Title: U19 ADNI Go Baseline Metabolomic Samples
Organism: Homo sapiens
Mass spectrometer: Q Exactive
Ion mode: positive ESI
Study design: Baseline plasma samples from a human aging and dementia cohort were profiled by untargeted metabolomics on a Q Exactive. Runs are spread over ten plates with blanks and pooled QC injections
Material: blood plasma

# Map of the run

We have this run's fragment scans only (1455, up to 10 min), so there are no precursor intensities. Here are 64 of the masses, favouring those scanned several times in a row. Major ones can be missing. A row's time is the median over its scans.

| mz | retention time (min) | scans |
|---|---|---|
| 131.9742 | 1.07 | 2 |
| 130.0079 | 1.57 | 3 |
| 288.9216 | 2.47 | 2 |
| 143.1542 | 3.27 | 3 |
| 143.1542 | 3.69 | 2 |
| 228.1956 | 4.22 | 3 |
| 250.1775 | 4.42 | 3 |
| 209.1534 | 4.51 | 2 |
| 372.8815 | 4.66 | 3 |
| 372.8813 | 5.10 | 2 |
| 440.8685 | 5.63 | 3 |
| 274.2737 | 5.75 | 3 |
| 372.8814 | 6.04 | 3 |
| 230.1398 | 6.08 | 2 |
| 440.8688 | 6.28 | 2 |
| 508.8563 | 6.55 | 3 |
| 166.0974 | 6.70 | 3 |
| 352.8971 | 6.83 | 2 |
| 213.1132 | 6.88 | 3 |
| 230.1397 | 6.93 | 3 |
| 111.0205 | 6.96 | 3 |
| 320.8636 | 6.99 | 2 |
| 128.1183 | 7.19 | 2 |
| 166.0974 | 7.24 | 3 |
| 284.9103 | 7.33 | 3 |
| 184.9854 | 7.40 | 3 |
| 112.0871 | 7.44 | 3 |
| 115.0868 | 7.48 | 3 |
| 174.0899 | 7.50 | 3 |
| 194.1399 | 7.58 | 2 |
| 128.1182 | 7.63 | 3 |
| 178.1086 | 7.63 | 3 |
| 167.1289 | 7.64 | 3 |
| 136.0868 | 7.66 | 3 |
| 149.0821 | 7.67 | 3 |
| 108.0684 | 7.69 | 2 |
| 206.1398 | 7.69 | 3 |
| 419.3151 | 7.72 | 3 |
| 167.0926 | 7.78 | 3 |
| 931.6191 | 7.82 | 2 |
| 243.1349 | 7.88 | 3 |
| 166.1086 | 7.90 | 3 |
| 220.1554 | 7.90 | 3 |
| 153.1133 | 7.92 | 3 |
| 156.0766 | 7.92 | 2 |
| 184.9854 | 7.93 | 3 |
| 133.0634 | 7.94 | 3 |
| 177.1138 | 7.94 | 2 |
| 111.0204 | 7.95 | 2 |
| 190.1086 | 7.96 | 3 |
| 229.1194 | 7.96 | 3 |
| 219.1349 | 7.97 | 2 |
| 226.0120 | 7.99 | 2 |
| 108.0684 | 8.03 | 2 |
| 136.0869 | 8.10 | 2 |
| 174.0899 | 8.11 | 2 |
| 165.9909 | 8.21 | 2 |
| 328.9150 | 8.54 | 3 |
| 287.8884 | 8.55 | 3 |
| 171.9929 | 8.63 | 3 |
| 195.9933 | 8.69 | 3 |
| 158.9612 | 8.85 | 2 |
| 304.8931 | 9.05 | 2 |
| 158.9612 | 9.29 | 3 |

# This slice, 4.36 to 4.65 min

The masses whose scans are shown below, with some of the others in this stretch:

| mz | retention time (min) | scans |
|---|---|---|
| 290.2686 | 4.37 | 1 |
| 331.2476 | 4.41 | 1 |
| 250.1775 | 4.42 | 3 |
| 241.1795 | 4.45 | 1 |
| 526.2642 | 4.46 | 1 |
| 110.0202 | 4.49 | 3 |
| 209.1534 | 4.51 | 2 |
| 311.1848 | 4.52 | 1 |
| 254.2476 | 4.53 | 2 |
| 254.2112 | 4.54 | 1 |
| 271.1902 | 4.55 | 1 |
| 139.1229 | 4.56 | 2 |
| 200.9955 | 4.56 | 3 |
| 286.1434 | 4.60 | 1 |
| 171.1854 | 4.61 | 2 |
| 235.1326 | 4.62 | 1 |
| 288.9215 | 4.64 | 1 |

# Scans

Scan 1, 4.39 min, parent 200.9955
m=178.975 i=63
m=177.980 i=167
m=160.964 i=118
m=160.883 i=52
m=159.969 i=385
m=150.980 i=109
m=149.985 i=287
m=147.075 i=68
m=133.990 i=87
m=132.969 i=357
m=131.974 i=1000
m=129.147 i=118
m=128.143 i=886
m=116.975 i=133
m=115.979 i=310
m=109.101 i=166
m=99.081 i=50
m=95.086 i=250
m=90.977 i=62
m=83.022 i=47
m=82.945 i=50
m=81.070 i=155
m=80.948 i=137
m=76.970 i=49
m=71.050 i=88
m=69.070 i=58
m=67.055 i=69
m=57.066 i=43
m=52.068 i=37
Likely inorganic or metal-containing ion. (p = 0.80)

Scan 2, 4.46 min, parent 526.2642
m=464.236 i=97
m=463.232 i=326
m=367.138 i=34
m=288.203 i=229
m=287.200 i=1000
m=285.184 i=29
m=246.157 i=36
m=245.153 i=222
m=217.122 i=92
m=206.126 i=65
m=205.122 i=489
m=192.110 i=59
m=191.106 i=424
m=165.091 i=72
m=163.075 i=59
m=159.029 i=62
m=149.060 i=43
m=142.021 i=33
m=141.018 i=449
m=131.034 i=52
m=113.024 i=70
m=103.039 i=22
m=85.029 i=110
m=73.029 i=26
Ion C26H40NO10+, likely [M+NH4]+ of C26H36O10; structure open. (p = 0.88).
Annotated peaks:
- 85.029 C4H5O2+
- 113.024 C5H5O3+
- 131.034 C5H7O4+
- 141.018 C6H5O4+
- 149.060 C9H9O2+
- 159.029 C6H7O5+
- 163.075 C10H11O2+
- 165.091 C10H13O2+
- 191.106 C12H15O2+
- 205.122 C13H17O2+
- 217.122 C14H17O2+
- 245.153 C16H21O2+
- 287.200 C19H27O2+
- 463.232 C25H35O8+

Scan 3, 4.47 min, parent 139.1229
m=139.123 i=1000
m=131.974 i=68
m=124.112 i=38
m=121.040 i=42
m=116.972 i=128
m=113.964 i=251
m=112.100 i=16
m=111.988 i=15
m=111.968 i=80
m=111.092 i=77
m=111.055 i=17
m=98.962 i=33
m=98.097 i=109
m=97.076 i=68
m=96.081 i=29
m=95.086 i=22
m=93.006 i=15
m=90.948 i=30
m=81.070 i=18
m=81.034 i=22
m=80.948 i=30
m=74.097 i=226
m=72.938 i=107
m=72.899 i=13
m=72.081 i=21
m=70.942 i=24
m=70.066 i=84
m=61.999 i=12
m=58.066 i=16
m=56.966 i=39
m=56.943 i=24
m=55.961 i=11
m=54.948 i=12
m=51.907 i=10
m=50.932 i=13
Tentative composition C8H15N2+. This spectrum alone may not be enough to confirm it.

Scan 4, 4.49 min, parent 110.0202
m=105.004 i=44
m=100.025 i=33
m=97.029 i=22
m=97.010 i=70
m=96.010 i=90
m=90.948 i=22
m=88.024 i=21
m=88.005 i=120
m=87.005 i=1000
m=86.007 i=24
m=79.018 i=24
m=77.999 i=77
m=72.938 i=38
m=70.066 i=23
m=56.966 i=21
Likely inorganic or metal-containing ion. A better scan would help confirm this. (p = 0.89)

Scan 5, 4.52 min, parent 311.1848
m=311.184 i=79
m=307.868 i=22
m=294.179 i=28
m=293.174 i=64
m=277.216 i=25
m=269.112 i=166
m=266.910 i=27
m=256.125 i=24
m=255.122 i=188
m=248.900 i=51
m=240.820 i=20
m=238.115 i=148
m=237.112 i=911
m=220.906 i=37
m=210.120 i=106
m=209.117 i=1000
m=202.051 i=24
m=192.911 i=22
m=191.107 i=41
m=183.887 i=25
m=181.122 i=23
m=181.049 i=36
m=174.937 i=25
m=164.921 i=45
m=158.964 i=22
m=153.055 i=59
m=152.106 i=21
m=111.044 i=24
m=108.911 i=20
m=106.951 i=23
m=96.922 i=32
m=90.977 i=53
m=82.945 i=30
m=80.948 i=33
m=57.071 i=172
Ion C17H27O5+, likely [M+H]+ of C17H26O5; structure open. (p = 0.80).
Annotated peaks:
- 57.071 C4H9+
- 153.055 C8H9O3+
- 191.107 C12H15O2+
- 209.117 C12H17O3+
- 237.112 C13H17O4+
- 255.122 C13H19O5+
- 293.174 C17H25O4+
- 311.184 precursor

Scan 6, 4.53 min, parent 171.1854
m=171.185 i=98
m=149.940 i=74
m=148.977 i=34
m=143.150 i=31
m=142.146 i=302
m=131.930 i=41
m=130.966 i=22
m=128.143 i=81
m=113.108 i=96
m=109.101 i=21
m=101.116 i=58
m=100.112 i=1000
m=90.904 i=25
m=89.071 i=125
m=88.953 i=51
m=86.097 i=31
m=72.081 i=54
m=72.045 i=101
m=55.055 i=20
Ion C10H23N2+, likely [M+H]+ of C10H22N2; structure open. (p = 0.89).
Candidates for C10H22N2 [M+H]+, with the chance of each:
- 0.17 N,N,N',N'-tetraethylethene-1,2-diamine, CCN(C=CN(CC)CC)CC
- 0.83 something else
Annotated peaks:
- 72.081 C4H10N+
- 100.112 C6H14N+
- 113.108 C6H13N2+
- 128.143 C8H18N+
- 171.185 precursor

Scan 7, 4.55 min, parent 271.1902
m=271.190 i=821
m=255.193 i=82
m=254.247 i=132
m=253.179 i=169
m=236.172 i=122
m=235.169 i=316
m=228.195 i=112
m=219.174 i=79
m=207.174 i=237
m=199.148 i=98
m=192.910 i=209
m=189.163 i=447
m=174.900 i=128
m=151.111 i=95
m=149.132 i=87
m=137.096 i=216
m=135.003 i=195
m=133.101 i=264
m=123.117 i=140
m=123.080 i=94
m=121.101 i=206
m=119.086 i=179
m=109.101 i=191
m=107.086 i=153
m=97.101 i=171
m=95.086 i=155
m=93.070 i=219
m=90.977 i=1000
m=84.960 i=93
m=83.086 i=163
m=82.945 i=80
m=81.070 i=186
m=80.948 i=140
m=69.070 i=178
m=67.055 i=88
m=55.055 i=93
Ion C15H27O4+, likely [M+H]+ of C15H26O4; structure open. (p = 0.75).
Annotated peaks:
- 55.055 C4H7+
- 67.055 C5H7+
- 69.070 C5H9+
- 81.070 C6H9+
- 83.086 C6H11+
- 93.070 C7H9+
- 95.086 C7H11+
- 97.101 C7H13+
- 107.086 C8H11+
- 109.101 C8H13+
- 119.086 C9H11+
- 121.101 C9H13+
- 123.080 C8H11O+
- 123.117 C9H15+
- 133.101 C10H13+
- 137.096 C9H13O+
- 149.132 C11H17+
- 151.111 C10H15O+
- 189.163 C14H21+
- 199.148 C15H19+
- 207.174 C14H23O+
- 235.169 C15H23O2+
- 253.179 C15H25O3+
- 271.190 precursor

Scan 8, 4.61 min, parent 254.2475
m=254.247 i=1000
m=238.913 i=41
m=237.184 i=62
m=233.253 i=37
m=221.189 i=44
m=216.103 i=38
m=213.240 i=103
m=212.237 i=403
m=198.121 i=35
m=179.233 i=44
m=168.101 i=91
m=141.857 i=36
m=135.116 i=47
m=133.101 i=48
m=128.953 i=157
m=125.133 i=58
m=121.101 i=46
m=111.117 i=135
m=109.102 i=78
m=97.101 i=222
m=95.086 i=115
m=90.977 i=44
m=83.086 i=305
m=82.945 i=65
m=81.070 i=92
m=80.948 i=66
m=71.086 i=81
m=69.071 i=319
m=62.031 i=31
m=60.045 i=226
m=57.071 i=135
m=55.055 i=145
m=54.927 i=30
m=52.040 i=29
Ion C16H32NO+, likely [M+H]+ of C16H31NO; structure open. (p = 0.77).
Annotated peaks:
- 55.055 C4H7+
- 57.071 C4H9+
- 60.045 C2H6NO+
- 69.071 C5H9+
- 71.086 C5H11+
- 81.070 C6H9+
- 83.086 C6H11+
- 95.086 C7H11+
- 97.101 C7H13+
- 109.102 C8H13+
- 111.117 C8H15+
- 121.101 C9H13+
- 125.133 C9H17+
- 133.101 C10H13+
- 135.116 C10H15+
- 212.237 C14H30N+
- 254.247 precursor

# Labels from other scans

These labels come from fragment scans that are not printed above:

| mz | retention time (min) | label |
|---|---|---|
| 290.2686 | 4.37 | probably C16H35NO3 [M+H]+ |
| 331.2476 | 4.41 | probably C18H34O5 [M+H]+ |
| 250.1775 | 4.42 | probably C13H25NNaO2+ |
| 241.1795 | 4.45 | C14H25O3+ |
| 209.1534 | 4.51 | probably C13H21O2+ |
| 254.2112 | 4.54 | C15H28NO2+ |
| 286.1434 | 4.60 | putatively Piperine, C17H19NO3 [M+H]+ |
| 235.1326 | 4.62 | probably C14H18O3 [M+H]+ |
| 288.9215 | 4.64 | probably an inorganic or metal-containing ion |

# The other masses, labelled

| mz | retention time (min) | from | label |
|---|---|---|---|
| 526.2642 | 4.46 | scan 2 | probably C26H36O10 [M+NH4]+ |
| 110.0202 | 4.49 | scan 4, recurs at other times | probably an inorganic or metal-containing ion (perhaps background, or a peak's tail) |
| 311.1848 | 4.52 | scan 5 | probably C17H26O5 [M+H]+ |
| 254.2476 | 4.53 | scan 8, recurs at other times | probably C16H31NO [M+H]+ (perhaps background, or a peak's tail) |
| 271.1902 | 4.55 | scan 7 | probably C15H26O4 [M+H]+ |
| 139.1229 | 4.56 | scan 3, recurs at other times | tentatively C8H15N2+ (perhaps background, or a peak's tail) |
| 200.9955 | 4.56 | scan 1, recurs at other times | probably an inorganic or metal-containing ion (perhaps background, or a peak's tail) |
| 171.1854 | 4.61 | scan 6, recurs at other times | probably C10H22N2 [M+H]+ (perhaps background, or a peak's tail) |